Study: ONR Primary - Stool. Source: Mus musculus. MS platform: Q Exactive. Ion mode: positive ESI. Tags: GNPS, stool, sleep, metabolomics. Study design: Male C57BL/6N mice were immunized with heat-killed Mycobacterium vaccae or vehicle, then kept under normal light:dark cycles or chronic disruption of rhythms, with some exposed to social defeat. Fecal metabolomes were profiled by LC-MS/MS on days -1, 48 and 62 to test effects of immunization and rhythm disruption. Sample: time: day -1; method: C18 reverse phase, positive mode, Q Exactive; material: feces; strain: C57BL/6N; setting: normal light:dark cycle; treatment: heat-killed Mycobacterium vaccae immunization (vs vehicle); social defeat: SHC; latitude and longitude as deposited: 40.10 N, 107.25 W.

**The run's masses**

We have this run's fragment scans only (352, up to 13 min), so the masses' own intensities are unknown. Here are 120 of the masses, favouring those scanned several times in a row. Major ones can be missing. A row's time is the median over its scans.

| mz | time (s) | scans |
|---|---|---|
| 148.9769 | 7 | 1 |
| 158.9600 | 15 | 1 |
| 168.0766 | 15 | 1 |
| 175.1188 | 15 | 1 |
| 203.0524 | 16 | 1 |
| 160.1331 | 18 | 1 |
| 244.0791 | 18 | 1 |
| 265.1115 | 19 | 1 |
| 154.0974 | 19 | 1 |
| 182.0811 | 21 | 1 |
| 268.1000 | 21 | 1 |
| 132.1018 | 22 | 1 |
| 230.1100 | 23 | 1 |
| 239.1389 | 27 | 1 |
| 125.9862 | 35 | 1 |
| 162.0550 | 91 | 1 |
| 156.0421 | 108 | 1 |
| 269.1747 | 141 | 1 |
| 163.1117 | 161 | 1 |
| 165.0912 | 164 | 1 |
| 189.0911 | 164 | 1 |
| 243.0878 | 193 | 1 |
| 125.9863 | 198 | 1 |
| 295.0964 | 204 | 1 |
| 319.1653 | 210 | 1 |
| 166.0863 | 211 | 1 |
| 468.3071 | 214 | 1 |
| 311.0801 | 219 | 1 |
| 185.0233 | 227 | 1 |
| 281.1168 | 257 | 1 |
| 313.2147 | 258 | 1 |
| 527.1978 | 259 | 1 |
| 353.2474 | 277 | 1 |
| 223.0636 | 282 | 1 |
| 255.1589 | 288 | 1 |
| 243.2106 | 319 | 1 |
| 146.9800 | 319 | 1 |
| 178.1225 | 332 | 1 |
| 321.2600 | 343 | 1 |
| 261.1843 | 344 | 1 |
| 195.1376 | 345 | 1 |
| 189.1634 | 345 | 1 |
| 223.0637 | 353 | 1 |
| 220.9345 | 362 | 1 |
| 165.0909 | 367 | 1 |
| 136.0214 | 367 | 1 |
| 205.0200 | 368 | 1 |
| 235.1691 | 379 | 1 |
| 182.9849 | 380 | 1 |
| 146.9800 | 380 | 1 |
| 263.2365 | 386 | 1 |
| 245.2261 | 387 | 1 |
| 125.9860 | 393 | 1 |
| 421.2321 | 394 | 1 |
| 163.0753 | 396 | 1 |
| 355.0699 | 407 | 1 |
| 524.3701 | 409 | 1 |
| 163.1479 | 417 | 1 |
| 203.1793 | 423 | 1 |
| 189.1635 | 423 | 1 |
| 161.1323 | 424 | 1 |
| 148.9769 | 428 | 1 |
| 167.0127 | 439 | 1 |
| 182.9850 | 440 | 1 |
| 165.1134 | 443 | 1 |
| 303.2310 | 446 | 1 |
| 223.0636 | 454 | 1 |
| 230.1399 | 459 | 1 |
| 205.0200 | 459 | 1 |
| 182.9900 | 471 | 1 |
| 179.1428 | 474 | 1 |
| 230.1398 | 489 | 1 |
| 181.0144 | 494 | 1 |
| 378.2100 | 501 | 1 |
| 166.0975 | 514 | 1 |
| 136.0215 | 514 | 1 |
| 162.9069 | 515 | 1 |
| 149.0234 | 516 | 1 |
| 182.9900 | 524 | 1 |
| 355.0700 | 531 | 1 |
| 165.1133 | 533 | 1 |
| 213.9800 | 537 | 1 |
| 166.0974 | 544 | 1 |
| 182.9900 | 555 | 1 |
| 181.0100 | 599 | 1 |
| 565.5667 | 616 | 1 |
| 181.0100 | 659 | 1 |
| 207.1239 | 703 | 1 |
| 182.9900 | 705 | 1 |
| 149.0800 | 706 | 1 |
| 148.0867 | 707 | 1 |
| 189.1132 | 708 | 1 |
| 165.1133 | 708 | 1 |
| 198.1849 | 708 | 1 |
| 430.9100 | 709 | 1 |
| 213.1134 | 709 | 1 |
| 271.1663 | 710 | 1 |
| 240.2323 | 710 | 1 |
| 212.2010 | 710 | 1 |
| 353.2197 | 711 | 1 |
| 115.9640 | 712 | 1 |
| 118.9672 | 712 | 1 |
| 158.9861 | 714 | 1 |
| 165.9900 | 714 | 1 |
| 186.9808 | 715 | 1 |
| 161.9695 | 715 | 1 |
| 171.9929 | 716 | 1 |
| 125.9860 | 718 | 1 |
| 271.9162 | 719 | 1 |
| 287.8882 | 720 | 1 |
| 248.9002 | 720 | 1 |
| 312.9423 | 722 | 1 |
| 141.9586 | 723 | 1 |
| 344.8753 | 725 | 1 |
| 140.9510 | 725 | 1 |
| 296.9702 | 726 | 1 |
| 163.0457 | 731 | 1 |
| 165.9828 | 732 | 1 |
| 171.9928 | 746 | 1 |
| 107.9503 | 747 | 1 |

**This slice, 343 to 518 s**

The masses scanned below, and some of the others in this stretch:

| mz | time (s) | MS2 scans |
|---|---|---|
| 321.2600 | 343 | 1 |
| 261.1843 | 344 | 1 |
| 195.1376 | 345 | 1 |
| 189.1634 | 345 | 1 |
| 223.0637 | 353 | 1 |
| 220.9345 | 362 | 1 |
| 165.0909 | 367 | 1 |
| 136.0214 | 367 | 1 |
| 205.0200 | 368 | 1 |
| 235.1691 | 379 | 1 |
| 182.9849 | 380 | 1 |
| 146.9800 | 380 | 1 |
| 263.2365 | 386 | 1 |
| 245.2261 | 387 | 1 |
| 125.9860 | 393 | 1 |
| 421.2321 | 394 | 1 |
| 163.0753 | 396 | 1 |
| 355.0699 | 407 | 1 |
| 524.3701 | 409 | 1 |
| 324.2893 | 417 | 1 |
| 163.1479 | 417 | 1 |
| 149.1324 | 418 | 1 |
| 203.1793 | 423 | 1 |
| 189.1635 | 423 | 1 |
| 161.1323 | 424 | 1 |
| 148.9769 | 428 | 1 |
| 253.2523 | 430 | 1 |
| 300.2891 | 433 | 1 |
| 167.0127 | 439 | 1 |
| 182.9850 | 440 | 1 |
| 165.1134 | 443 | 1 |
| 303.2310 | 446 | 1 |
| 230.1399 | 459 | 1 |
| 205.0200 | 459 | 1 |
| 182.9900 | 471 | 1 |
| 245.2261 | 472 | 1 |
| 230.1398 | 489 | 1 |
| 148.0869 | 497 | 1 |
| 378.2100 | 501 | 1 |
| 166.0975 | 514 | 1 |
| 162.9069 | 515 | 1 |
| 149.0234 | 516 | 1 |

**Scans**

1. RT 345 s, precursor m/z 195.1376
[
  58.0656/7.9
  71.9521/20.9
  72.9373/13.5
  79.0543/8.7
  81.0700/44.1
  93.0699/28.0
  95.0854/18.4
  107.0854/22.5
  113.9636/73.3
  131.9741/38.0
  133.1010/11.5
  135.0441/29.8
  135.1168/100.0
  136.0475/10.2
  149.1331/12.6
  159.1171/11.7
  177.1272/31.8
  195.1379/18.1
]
Fragment formulas: 135.1168 C10H15+, 81.0700 C6H9+. Ion C12H19O2+, likely [M+H]+ of C12H18O2; structure open. (p = 0.96)

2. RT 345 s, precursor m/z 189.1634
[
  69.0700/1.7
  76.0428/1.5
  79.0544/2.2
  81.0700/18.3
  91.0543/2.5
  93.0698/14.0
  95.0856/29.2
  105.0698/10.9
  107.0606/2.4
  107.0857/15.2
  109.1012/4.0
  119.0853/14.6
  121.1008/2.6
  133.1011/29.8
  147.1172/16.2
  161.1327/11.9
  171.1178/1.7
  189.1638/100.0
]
Fragments: 147.1172 C11H15+, 133.1011 C10H13+, 119.0853 C9H11+, 107.0857 C8H11+, 95.0856 C7H11+, 81.0700 C6H9+. The ion is C14H21+. (p = 1.00)

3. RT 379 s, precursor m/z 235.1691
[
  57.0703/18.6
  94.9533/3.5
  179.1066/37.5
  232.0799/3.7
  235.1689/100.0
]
Ion C15H23O2+, likely [M+H]+ of C15H22O2; structure open. (p = 0.92).
Candidates for C15H22O2 [M+H]+, with the chance of each:
3,5-Ditert-butyl-4-hydroxybenzaldehyde, CC(C)(C)c1cc(C=O)cc(C(C)(C)C)c1O: 0.32
3,5-Di-tert-butylsalicylaldehyde, CC(C)(C)c1cc(C=O)c(O)c(C(C)(C)C)c1: 0.06
butan-2-yl 4-tert-butylbenzoate, CCC(C)OC(=O)c1ccc(C(C)(C)C)cc1: 0.06
something else: 0.56

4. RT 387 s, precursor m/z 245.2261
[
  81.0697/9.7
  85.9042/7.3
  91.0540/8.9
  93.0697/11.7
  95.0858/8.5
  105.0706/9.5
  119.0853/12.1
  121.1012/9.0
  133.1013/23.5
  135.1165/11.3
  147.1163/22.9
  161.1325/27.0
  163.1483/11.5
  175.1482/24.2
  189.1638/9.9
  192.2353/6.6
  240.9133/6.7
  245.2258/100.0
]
The ion is C18H29+. (p = 1.00).
Candidates for C18H30O [M+H-H2O]+, with the chance of each:
octadeca-7,9,12,15-tetraen-6-ol, CCC=CCC=CCC=CC=CC(O)CCCCC: 0.25
octadeca-3,6,10,12-tetraen-9-ol, CCC=CCC=CCC(O)C=CC=CCCCCC: 0.06
octadeca-4,6,9,12-tetraen-3-ol, CCCCCC=CCC=CCC=CC=CC(O)CC: 0.04
something else: 0.65

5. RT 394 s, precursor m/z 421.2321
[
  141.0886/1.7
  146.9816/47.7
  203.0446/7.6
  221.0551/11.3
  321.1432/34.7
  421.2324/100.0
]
Fragment formulas: 321.1432 C12H27NaO6P+, 221.0551 C6H15NaO5P+, 203.0446 C6H13NaO4P+, 146.9816 C2H5NaO4P+. Ion C18H39NaO7P+, likely [M+Na]+ of C18H39O7P; structure open. (p = 1.00).
Candidates for C18H39O7P [M+Na]+, with the chance of each:
Tri(butoxyethyl)phosphate, CCCCOCCOP(=O)(OCCOCCCC)OCCOCCCC: 0.17
something else: 0.83

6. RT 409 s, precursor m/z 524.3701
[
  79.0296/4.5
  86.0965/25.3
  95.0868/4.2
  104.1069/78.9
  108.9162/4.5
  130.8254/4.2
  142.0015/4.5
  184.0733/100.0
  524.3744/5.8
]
[M+H]+ of LPC 18:0, C26H54NO7P (rule-based lipid annotation).

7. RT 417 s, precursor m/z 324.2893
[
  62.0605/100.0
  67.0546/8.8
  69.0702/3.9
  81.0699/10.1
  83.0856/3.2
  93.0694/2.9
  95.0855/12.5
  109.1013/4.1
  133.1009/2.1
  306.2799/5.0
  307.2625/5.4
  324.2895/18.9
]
Assigned ions: 95.0855 C7H11+, 81.0699 C6H9+, 62.0605 C2H8NO+. [M+H]+ of NAE 18:2, C20H37NO2. (p = 0.99)

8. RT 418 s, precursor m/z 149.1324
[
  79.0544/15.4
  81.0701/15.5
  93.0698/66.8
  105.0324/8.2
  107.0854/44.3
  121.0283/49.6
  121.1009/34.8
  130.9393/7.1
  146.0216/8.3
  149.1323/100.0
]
The ion is C11H17+. (p = 1.00)

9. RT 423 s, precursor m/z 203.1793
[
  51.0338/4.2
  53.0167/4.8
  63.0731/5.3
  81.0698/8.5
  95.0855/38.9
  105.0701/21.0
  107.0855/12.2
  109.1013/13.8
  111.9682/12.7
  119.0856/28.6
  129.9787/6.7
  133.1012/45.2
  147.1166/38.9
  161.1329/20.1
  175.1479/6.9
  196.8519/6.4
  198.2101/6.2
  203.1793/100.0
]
Fragment formulas: 147.1166 C11H15+, 133.1012 C10H13+, 95.0855 C7H11+. The ion is C15H23+. (p = 1.00)

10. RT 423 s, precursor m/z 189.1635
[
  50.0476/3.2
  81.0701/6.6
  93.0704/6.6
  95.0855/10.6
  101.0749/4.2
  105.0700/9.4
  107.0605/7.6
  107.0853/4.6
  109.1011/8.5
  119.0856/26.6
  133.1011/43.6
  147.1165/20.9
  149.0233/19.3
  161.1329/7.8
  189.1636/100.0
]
Assigned ions: 133.1011 C10H13+, 119.0856 C9H11+. The ion is C14H21+. (p = 1.00).
Candidates for C14H22O [M+H-H2O]+, with the chance of each:
C=C(C)C1CCC2(C)CCC(O)C=C2C1: 0.09
CC1(O)CCC2C=CCC3C(C21)C3(C)C (in silico): 0.03
CC1=CC2(C=CC(C)O2)C(C(C)C)CC1: 0.03
something else: 0.85

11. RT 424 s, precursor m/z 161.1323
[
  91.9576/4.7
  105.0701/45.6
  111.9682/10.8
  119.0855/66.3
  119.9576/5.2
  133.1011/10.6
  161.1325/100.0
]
Fragment formulas: 133.1011 C10H13+, 119.0855 C9H11+, 105.0701 C8H9+. The ion is C12H17+. (p = 1.00).
Candidates for C12H18O [M+H-H2O]+, with the chance of each:
CC1(C)C2CC=C(C3(O)CC3)C1C2: 0.06
2-ethenyl-6-ethylidenebicyclo[2.2.2]octan-2-ol, C=CC1(O)CC2CCC1C(=CC)C2: 0.06
something else: 0.88

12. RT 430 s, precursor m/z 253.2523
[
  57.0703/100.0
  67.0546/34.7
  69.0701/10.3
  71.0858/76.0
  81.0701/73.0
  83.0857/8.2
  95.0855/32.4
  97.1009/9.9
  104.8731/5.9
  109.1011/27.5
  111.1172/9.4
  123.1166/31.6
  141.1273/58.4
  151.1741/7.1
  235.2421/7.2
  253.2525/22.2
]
Peaks explained: 81.0701 C6H9+, 71.0858 C5H11+, 57.0703 C4H9+. The ion is C17H33O+. (p = 1.00) Class: Fatty Acyls.

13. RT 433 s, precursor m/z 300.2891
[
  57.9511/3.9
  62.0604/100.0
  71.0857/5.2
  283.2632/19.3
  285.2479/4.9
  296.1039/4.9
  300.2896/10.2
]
Fragment formulas: 283.2632 C18H35O2+, 71.0857 C5H11+, 62.0604 C2H8NO+. Level 3: NAE 16:0 | C18H37NO2 | [M+H]+.

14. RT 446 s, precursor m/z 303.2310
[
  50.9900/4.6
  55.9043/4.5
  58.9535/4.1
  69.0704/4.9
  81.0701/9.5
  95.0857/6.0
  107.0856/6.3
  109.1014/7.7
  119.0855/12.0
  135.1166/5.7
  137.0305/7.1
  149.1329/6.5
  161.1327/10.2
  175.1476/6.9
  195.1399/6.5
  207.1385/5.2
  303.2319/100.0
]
Fragment formulas: 161.1327 C12H17+, 119.0855 C9H11+. The ion is C20H31O2+. (p = 1.00).
Candidates for C20H32O3 [M+H-H2O]+, with the chance of each:
3Beta-Hydroxycopalic Acid, C=C1CCC2C(C)(C)C(O)CCC2(C)C1CCC(C)=CC(=O)O: 0.05
Isocupressic acid, C=C1CCC2C(C)(C(=O)O)CCCC2(C)C1CCC(C)=CCO: 0.04
CC12CCC(O)CC1CCC1C2CCC2(C)C(C(=O)O)CCC12: 0.04
something else: 0.87

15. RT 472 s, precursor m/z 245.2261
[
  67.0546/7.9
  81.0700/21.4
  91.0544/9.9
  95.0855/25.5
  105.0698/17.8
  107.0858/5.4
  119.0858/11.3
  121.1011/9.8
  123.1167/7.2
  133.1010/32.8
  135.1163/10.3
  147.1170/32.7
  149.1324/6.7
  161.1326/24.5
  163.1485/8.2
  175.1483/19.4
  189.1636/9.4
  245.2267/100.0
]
The ion is C18H29+. (p = 1.00)

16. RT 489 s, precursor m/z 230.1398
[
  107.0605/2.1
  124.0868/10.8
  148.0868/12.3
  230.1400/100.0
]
The ion is C12H16N5+. (p = 0.97)

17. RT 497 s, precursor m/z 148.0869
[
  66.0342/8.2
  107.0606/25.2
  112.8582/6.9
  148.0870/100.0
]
Assigned product ions: 107.0606 C6H7N2+, 66.0342 C4H4N+. The ion is C8H10N3+. (p = 0.99)

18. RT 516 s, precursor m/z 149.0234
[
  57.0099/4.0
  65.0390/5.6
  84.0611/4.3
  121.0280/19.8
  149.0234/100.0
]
Fragments: 121.0280 C7H5O2+, 65.0390 C5H5+. The ion is C8H5O3+. (p = 1.00)

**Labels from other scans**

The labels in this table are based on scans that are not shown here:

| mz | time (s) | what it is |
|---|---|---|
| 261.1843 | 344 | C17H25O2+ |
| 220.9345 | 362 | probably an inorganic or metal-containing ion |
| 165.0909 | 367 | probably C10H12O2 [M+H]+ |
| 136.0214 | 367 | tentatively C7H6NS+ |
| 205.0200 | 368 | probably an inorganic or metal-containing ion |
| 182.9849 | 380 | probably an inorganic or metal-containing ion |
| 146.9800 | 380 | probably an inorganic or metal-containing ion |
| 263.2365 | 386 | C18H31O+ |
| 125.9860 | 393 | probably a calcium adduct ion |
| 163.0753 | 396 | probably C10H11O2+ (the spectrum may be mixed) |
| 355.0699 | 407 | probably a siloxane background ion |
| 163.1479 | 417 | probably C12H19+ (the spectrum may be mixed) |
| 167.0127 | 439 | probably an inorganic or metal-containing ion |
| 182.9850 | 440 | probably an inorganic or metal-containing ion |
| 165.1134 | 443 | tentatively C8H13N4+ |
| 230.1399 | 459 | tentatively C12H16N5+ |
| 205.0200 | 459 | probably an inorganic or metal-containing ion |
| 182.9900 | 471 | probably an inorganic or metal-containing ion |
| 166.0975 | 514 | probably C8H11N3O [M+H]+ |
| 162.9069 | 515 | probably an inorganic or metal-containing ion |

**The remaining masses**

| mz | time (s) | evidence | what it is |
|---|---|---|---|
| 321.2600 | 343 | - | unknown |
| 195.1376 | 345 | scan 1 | probably C12H18O2 [M+H]+ |
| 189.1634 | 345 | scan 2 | C14H21+ |
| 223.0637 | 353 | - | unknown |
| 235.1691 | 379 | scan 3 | probably C15H22O2 [M+H]+ |
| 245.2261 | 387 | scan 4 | C18H29+ |
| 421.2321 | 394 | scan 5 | probably C18H39O7P [M+Na]+ |
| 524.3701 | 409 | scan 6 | LPC 18:0, C26H54NO7P [M+H]+ |
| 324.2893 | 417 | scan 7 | NAE 18:2, C20H37NO2 [M+H]+ |
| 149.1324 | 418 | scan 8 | C11H17+ |
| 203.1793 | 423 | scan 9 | C15H23+ |
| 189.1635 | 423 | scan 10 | C14H21+ |
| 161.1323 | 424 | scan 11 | C12H17+ |
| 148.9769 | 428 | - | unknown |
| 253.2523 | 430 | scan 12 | C17H33O+ |
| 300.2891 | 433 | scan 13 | NAE 16:0, C18H37NO2 [M+H]+ |
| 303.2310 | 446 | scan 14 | C20H31O2+ |
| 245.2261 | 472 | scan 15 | C18H29+ |
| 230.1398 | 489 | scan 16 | C12H16N5+ |
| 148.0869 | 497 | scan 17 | C8H10N3+ |
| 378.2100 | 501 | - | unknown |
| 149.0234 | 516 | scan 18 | C8H5O3+ |